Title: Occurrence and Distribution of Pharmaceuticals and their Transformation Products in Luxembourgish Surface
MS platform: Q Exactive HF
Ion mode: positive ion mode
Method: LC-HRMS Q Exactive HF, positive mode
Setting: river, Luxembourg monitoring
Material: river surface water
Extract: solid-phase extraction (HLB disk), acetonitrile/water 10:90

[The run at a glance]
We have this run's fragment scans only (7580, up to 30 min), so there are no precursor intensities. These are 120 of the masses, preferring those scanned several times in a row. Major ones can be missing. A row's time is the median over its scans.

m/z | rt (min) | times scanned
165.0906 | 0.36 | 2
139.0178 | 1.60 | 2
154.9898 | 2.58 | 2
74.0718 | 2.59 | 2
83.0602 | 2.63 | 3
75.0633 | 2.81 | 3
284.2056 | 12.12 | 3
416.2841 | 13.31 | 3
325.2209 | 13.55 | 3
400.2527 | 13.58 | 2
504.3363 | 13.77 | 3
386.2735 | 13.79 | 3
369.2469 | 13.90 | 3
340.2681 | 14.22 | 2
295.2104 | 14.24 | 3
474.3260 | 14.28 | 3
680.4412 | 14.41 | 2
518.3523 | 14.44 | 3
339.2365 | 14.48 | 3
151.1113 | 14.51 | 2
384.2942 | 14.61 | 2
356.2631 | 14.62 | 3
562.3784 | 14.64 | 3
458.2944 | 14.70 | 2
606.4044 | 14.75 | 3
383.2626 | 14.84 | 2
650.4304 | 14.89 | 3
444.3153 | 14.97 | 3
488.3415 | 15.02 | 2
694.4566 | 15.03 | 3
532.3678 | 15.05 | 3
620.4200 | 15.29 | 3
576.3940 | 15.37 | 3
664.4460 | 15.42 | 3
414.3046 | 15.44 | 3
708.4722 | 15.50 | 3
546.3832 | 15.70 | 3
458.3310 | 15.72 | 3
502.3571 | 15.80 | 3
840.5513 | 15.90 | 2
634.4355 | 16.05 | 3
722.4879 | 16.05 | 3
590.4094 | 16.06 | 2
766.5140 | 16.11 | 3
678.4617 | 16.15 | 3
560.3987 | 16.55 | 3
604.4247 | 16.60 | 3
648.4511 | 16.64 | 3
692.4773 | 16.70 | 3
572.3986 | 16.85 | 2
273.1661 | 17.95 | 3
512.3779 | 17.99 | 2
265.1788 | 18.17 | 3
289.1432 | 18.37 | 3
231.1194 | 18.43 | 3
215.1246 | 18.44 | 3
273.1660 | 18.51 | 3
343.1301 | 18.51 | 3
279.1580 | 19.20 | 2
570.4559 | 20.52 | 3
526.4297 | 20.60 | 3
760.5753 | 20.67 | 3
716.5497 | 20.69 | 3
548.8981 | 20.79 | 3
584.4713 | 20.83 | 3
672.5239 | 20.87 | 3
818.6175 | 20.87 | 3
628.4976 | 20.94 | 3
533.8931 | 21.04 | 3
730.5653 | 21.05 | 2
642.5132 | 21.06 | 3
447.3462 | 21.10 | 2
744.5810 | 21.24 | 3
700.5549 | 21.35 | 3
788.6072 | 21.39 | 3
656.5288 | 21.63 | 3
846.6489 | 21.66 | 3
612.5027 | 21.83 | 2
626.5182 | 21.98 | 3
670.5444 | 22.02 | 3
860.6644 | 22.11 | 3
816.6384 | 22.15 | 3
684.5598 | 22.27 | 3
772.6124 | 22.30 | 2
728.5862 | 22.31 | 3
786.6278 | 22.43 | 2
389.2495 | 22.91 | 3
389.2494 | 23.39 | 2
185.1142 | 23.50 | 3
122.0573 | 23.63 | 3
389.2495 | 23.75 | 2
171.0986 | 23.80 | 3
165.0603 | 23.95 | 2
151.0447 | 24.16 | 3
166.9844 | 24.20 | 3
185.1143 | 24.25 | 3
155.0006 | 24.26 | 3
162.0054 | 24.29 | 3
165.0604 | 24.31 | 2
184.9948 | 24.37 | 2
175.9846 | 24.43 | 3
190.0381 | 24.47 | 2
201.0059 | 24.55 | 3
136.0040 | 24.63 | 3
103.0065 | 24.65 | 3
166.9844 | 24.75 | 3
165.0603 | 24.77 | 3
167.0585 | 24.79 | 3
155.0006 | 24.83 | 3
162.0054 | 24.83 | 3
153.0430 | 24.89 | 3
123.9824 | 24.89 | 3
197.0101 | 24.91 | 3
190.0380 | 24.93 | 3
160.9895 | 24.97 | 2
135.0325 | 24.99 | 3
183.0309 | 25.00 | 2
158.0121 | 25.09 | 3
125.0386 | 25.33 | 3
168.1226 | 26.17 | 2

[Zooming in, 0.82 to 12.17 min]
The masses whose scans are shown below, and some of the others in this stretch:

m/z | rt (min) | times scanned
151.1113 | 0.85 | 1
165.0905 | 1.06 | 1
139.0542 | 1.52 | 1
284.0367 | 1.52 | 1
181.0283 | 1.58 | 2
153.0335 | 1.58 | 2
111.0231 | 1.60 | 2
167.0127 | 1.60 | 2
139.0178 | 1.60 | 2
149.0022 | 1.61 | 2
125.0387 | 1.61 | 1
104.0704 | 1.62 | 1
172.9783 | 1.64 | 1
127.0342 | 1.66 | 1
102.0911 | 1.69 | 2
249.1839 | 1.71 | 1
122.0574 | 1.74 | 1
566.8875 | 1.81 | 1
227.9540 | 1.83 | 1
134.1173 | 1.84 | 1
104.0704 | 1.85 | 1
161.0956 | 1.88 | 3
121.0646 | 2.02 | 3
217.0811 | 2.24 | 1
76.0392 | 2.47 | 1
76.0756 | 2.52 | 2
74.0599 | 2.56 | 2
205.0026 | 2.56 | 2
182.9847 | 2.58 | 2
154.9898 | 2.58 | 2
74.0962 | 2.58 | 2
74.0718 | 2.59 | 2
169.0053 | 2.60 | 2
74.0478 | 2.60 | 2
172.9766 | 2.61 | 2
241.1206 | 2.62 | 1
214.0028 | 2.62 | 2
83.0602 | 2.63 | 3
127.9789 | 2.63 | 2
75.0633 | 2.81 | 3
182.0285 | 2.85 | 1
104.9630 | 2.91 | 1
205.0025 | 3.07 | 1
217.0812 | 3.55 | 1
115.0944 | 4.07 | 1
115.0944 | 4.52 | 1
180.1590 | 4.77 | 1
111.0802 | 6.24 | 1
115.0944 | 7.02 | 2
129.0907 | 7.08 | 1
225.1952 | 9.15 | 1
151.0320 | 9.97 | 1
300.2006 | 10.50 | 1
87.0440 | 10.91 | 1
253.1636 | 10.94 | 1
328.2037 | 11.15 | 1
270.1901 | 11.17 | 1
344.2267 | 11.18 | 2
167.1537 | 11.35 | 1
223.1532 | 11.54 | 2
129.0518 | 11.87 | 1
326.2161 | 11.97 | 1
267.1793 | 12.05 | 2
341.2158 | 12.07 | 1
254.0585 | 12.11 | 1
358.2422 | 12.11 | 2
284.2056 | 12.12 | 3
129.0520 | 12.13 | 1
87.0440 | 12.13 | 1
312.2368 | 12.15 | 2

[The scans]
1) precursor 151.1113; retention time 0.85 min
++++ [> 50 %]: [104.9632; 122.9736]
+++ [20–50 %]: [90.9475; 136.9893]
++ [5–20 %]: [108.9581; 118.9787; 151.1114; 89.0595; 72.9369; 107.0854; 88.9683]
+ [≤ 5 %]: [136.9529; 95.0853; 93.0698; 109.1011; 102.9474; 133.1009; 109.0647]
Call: Ion formula probably C10H15O+. Much of the strong signal is not assigned to this ion.

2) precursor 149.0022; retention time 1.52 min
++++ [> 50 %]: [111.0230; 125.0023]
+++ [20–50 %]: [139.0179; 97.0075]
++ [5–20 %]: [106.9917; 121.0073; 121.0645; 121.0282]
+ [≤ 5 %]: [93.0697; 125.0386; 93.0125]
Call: Mass differences fit CO to 121.0073, C2H2O to 106.9917. No formula scored well. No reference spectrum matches.

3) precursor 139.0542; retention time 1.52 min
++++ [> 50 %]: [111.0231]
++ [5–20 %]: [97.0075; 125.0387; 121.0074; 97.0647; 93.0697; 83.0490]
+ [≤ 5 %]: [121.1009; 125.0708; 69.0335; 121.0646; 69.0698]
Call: Mass differences fit C2H4 to 111.0231, C3H6 to 97.0075. Formula candidates: C11H7+ 0.56. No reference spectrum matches.

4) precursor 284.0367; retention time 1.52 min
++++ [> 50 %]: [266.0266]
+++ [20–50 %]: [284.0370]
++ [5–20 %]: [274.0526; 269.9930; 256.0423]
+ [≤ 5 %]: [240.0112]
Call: Mass differences fit H2O to 266.0266. Formula candidates: C15H10NO3S+ 0.41. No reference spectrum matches.

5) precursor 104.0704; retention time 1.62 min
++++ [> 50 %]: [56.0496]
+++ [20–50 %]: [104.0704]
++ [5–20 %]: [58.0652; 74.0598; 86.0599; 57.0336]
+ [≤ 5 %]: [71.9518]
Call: The ion is C4H10NO2+. Estimated probability 1.00.
Peak formulas, by exact mass:
  m/z 56.0496 C3H6N+ loss of CH4O2
  m/z 57.0336 C3H5O+ loss of CH5NO
  m/z 58.0652 C3H8N+ loss of CH2O2
  m/z 74.0598 C3H8NO+ loss of CH2O
  m/z 86.0599 C4H8NO+ loss of H2O
  m/z 104.0704 precursor

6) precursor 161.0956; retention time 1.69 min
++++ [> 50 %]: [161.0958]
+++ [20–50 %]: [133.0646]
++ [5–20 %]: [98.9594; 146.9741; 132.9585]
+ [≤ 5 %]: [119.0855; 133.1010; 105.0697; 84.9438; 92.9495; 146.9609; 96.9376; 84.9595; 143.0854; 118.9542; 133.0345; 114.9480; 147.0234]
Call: The ion is C11H13O+. Estimated probability 0.99.
Peak formulas, by exact mass:
  m/z 105.0697 C8H9+ loss of C3H4O
  m/z 119.0855 C9H11+ loss of C2H2O
  m/z 133.0646 C9H9O+ loss of C2H4
  m/z 133.1010 C10H13+ loss of CO
  m/z 143.0854 C11H11+ loss of H2O
  m/z 161.0958 precursor

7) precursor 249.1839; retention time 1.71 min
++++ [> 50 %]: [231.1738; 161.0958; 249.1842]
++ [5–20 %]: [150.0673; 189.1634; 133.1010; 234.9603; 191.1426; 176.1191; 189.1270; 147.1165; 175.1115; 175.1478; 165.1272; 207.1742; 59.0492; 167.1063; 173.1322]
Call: C16H25O2+; most likely C16H24O2 as [M+H]+. No structure assigned. Estimated probability 0.78.
Peak formulas, by exact mass:
  m/z 59.0492 C3H7O+
  m/z 133.1010 C10H13+
  m/z 147.1165 C11H15+
  m/z 150.0673 C9H10O2+•
  m/z 161.0958 C11H13O+ loss of C5H12O
  m/z 165.1272 C11H17O+ loss of C5H8O
  m/z 167.1063 C10H15O2+ loss of C6H10
  m/z 173.1322 C13H17+ loss of C3H8O2
  m/z 175.1115 C12H15O+ loss of C4H10O
  m/z 175.1478 C13H19+ loss of C3H6O2
  m/z 189.1270 C13H17O+ loss of C3H8O
  m/z 189.1634 C14H21+ loss of C2H4O2
  m/z 191.1426 C13H19O+ loss of C3H6O
  m/z 207.1742 C14H23O+ loss of C2H2O
  m/z 231.1738 C16H23O+ loss of H2O
  m/z 249.1842 precursor

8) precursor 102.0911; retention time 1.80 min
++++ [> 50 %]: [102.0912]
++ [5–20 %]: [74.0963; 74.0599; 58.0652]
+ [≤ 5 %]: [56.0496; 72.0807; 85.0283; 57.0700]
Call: The ion is C5H12NO+. Estimated probability 1.00.
Peak formulas, by exact mass:
  m/z 56.0496 C3H6N+ loss of C2H6O
  m/z 57.0700 C4H9+ loss of CH3NO
  m/z 58.0652 C3H8N+ loss of C2H4O
  m/z 72.0807 C4H10N+ loss of CH2O
  m/z 74.0599 C3H8NO+ loss of C2H4
  m/z 74.0963 C4H12N+ loss of CO
  m/z 102.0912 precursor

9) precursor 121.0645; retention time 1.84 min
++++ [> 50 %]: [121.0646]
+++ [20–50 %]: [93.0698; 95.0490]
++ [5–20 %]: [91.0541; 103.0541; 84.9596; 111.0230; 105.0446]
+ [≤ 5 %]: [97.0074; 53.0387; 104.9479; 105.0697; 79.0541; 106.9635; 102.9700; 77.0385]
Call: The ion is C8H9O+. Estimated probability 1.00.
Peak formulas, by exact mass:
  m/z 53.0387 C4H5+ loss of C4H4O
  m/z 79.0541 C6H7+ loss of C2H2O
  m/z 91.0541 C7H7+ loss of CH2O
  m/z 93.0698 C7H9+ loss of CO
  m/z 95.0490 C6H7O+ loss of C2H2
  m/z 103.0541 C8H7+ loss of H2O
  m/z 121.0646 precursor

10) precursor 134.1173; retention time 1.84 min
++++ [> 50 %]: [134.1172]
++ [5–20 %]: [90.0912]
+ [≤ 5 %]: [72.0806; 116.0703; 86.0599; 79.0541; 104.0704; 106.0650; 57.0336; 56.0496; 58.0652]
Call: The ion is C6H16NO2+. Estimated probability 0.98.
Candidates for C6H16NO2 [M]+, with the chance of each:
  bis(2-hydroxyethyl)-dimethylazanium, C[N+](C)(CCO)CCO 0.13
  other 0.87
Peak formulas, by exact mass:
  m/z 56.0496 C3H6N+
  m/z 57.0336 C3H5O+
  m/z 58.0652 C3H8N+ loss of C3H8O2
  m/z 72.0806 C4H10N+ loss of C2H6O2
  m/z 86.0599 C4H8NO+
  m/z 90.0912 C4H12NO+ loss of C2H4O
  m/z 104.0704 C4H10NO2+ loss of C2H6
  m/z 134.1172 precursor

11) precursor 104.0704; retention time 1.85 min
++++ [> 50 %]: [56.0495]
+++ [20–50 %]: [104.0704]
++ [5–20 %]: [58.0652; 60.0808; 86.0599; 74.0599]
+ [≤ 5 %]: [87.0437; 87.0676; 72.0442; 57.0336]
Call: The ion is C4H10NO2+. Estimated probability 1.00.
Peak formulas, by exact mass:
  m/z 56.0495 C3H6N+ loss of CH4O2
  m/z 58.0652 C3H8N+ loss of CH2O2
  m/z 60.0808 C3H10N+ loss of CO2
  m/z 74.0599 C3H8NO+ loss of CH2O
  m/z 86.0599 C4H8NO+ loss of H2O
  m/z 104.0704 precursor

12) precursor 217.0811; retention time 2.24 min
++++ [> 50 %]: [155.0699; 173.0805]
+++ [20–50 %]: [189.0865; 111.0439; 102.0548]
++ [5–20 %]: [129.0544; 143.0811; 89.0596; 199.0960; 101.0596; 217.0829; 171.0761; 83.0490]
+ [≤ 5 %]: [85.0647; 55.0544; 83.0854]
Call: C8H13N2O5+; most likely C8H12N2O5 as [M+H]+. No structure assigned.

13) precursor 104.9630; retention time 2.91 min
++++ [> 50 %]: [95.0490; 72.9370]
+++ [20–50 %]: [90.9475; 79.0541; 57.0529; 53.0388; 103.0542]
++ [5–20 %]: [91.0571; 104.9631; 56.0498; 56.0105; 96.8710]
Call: Probably not a sample metabolite as such: iron adduct ion, FeCH5O2+. Estimated probability 0.97.

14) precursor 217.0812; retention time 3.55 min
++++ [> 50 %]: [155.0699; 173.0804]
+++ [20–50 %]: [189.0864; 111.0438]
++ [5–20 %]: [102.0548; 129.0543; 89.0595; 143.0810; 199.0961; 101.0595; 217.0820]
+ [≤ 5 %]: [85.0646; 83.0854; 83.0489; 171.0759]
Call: C8H13N2O5+; most likely C8H12N2O5 as [M+H]+. No structure assigned.

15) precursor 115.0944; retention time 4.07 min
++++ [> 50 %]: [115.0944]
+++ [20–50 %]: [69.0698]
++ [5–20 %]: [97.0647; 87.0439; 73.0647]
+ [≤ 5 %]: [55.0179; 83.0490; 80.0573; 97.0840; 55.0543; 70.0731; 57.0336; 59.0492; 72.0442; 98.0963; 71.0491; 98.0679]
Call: Mass differences fit H2O to 97.0840, H2O + NH3 to 80.0573. No formula scored well. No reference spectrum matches.

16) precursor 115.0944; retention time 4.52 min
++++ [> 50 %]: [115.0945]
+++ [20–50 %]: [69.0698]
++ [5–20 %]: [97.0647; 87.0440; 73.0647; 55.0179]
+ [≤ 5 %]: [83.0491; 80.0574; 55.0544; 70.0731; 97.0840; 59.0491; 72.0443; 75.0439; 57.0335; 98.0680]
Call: Mass differences fit H2O + NH3 to 80.0574. No formula scored well. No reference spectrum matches.

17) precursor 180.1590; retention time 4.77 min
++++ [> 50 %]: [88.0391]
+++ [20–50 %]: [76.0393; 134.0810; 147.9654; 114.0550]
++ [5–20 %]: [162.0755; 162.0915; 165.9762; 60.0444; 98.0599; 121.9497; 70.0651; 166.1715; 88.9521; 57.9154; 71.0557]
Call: No formula scored well. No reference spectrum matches.

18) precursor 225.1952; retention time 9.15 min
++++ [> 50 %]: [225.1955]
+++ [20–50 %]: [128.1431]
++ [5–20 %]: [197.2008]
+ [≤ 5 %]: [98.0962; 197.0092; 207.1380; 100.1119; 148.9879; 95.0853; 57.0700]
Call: Ion formula probably C13H25N2O+. Estimated probability 0.66.
Peak formulas, by exact mass:
  m/z 98.0962 C6H12N+
  m/z 128.1431 C8H18N+ loss of C5H7NO
  m/z 197.2008 C12H25N2+ loss of CO
  m/z 225.1955 precursor

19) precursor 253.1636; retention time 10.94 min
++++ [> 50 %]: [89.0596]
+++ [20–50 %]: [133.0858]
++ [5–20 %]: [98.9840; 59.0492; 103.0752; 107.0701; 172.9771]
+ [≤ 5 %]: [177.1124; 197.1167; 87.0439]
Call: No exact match. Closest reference: Tetraethyleneglycol monobutyl ether, CCCCOCCOCCOCCOCCO ([M+H]+ 251.1853), shifted by +1.9793 (+O -CH2). 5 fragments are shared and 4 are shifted. Likely C11H24O6, observed as [M+H]+. The scaffold is a hypothesis.
Peak formulas, by exact mass:
  m/z 59.0492 C3H7O+
  m/z 87.0439 C4H7O2+
  m/z 89.0596 C4H9O2+
  m/z 103.0752 C5H11O2+
  m/z 107.0701 C4H11O3+
  m/z 133.0858 C6H13O3+
  m/z 177.1124 C8H17O4+ loss of C3H8O2

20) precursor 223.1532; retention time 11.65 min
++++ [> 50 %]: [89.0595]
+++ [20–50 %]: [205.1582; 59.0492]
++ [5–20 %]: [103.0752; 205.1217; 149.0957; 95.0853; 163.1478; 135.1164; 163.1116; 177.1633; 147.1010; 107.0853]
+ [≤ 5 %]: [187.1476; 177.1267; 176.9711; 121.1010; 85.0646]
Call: C10H23O5+; most likely C10H22O5 as [M+H]+. No structure assigned. Estimated probability 0.97. Likely class: Organooxygen compounds.
Peak formulas, by exact mass:
  m/z 59.0492 C3H7O+
  m/z 89.0595 C4H9O2+
  m/z 95.0853 C7H11+
  m/z 103.0752 C5H11O2+
  m/z 107.0853 C8H11+
  m/z 121.1010 C9H13+
  m/z 147.1010 C7H15O3+ loss of C3H8O2

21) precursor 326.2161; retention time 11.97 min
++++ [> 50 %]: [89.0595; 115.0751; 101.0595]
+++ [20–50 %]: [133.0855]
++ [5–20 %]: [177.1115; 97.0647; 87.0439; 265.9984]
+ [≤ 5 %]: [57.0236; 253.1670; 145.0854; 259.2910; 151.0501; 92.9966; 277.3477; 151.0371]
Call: C14H32NO7+; most likely C14H28O7 as [M+NH4]+. No structure assigned. Estimated probability 0.94.
Candidates for C14H28O7 [M+NH4]+, with the chance of each:
  C=COCCOCCOCCOCCOCCOCCO 0.15
  21-Crown-7, C1COCCOCCOCCOCCOCCOCCO1 0.04
  other 0.81
Peak formulas, by exact mass:
  m/z 87.0439 C4H7O2+
  m/z 89.0595 C4H9O2+
  m/z 97.0647 C6H9O+
  m/z 101.0595 C5H9O2+
  m/z 115.0751 C6H11O2+
  m/z 133.0855 C6H13O3+
  m/z 177.1115 C8H17O4+

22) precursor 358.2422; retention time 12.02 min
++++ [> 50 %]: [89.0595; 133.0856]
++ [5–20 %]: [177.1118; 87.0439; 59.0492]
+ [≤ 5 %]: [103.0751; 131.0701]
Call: C15H36NO8+; most likely C15H32O8 as [M+NH4]+. No structure assigned. Estimated probability 1.00. Likely class: Organooxygen compounds.
Peak formulas, by exact mass:
  m/z 59.0492 C3H7O+
  m/z 87.0439 C4H7O2+
  m/z 89.0595 C4H9O2+
  m/z 133.0856 C6H13O3+
  m/z 177.1118 C8H17O4+

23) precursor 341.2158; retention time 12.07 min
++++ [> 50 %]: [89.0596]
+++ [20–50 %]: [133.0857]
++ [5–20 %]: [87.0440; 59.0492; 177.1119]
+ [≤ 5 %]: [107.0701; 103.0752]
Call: Elutes with scan 22, and the two masses fit one molecule, C15H32O8, as [M+NH4]+ there and [M+H]+ here. That would make the ion C15H33O8+.
Candidates for C15H32O8 [M+H]+, with the chance of each:
  CC(O)COCCOCCOCCOCCOCCOCCO 0.26
  COCCOCCOCCOCCOCCOCCOCCO 0.21
  OCCCOCCOCCOCCOCCOCCOCCO 0.10
  CC(CO)OCCOCCOCCOCCOCCOCCO (in silico) 0.08
  other 0.35
Peak formulas, by exact mass:
  m/z 59.0492 C3H7O+
  m/z 87.0440 C4H7O2+
  m/z 89.0596 C4H9O2+
  m/z 133.0857 C6H13O3+
  m/z 177.1119 C8H17O4+

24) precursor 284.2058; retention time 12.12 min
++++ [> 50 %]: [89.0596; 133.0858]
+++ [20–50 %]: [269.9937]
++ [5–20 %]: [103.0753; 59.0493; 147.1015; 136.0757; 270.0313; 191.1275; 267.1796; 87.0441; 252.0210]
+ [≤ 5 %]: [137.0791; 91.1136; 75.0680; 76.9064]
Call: C12H30NO6+; most likely C12H26O6 as [M+NH4]+. No structure assigned. Estimated probability 0.98. Likely class: Organooxygen compounds.
Candidates for C12H26O6 [M+NH4]+, with the chance of each:
  CC(O)COC(C)COCCOCCOCCO (in silico) 0.09
  OCCCOCCCOCCOCCOCCO (in silico) 0.04
  other 0.87
Peak formulas, by exact mass:
  m/z 59.0493 C3H7O+
  m/z 87.0441 C4H7O2+
  m/z 89.0596 C4H9O2+
  m/z 103.0753 C5H11O2+
  m/z 133.0858 C6H13O3+
  m/z 147.1015 C7H15O3+
  m/z 191.1275 C9H19O4+
  m/z 267.1796 C12H27O6+ loss of NH3

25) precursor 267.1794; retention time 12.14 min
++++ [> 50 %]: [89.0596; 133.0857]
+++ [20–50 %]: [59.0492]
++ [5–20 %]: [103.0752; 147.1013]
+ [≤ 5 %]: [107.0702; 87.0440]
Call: Comes out with scan 24, and the two masses fit one molecule, C12H26O6, as [M+NH4]+ there and [M+H]+ here. That would make the ion C12H27O6+.
Candidates for C12H26O6 [M+H]+, with the chance of each:
  CC(O)COCCOCCOCCOCC(C)O 0.08
  CC(CO)OCCOCCOCCOC(C)CO 0.05
  OCCCOCCOCCOCCOCCCO 0.05
  CC(CO)OCC(C)OCCOCCOCCO (in silico) 0.04
  CC(O)COC(C)COCCOCCOCCO (in silico) 0.03
  other 0.75
Peak formulas, by exact mass:
  m/z 59.0492 C3H7O+
  m/z 89.0596 C4H9O2+
  m/z 103.0752 C5H11O2+
  m/z 133.0857 C6H13O3+
  m/z 147.1013 C7H15O3+

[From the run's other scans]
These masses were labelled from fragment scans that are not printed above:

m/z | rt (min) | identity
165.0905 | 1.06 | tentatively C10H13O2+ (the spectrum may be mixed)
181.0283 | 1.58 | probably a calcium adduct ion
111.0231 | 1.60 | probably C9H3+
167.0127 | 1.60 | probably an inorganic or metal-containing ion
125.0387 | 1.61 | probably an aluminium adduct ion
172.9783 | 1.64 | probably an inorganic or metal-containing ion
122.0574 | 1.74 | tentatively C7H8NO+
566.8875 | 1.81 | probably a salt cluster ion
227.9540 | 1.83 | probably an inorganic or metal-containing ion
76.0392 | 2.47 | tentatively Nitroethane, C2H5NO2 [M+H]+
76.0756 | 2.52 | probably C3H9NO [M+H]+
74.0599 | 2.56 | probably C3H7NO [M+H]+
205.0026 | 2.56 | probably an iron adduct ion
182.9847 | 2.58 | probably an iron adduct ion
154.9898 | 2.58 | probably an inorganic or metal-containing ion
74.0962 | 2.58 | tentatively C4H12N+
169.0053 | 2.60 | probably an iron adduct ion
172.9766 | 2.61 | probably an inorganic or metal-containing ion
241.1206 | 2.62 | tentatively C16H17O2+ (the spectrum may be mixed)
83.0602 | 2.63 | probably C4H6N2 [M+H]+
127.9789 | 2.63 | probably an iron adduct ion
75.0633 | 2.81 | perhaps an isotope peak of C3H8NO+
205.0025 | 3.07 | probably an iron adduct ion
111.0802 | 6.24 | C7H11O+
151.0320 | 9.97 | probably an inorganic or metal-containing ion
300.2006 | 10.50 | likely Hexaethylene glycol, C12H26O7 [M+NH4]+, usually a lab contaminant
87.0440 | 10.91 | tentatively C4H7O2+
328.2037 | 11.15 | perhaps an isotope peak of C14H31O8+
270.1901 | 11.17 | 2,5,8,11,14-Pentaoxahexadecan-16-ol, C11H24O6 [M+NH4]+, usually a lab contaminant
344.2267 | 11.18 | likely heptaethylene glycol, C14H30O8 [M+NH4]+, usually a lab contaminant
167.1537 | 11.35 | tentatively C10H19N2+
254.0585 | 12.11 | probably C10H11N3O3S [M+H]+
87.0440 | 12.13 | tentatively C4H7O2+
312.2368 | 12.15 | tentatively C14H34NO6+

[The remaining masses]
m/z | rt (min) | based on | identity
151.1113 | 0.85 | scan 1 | tentatively C10H15O+ (the spectrum may be mixed)
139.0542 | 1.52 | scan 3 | unknown
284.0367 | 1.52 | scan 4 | unknown
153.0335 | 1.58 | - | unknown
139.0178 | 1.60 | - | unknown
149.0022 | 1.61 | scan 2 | unknown
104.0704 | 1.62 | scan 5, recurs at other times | C4H10NO2+ (perhaps background, or a peak's tail)
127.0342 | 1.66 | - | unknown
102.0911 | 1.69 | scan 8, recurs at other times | C5H12NO+ (perhaps background, or a peak's tail)
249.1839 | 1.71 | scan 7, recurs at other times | probably C16H24O2 [M+H]+ (perhaps background, or a peak's tail)
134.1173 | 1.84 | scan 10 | C6H16NO2+
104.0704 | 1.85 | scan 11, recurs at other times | C4H10NO2+ (perhaps background, or a peak's tail)
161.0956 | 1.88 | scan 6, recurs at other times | C11H13O+ (perhaps background, or a peak's tail)
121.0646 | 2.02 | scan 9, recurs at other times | C8H9O+ (perhaps background, or a peak's tail)
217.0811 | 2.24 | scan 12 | probably C8H12N2O5 [M+H]+
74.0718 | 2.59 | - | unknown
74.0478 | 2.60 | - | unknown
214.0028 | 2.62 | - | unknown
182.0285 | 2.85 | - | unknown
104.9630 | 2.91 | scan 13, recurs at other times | probably an iron adduct ion (perhaps background, or a peak's tail)
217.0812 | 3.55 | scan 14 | probably C8H12N2O5 [M+H]+
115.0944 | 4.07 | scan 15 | unknown
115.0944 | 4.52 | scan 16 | unknown
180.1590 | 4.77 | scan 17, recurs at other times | unknown (perhaps background, or a peak's tail)
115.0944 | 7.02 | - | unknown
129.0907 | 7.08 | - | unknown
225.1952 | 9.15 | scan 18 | tentatively C13H25N2O+
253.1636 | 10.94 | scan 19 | probably C11H24O6 [M+H]+
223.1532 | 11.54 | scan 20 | probably C10H22O5 [M+H]+, in a PEG-type series, so probably a contaminant
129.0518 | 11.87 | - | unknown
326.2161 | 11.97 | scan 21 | probably C14H28O7 [M+NH4]+
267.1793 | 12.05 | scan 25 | probably C12H26O6 [M+H]+, in a PEG-type series, so probably a contaminant
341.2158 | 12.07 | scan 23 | probably C15H32O8 [M+H]+
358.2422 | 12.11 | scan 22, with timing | probably [M+NH4]+ of the molecule that gives 341.2158 (C15H32O8)
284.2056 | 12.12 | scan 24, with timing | probably [M+NH4]+ of the molecule that gives 267.1793 (C12H26O6), in a PEG-type series, so probably a contaminant
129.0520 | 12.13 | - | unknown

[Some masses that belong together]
- At 12.05 min, 2 masses probably come from one molecule, C12H26O6, in a PEG-type series, so probably a contaminant: 267.1793 [M+H]+ and 284.2056 [M+NH4]+.
- At 12.07 min, 2 masses probably come from one molecule, C15H32O8: 341.2158 [M+H]+ and 358.2422 [M+NH4]+.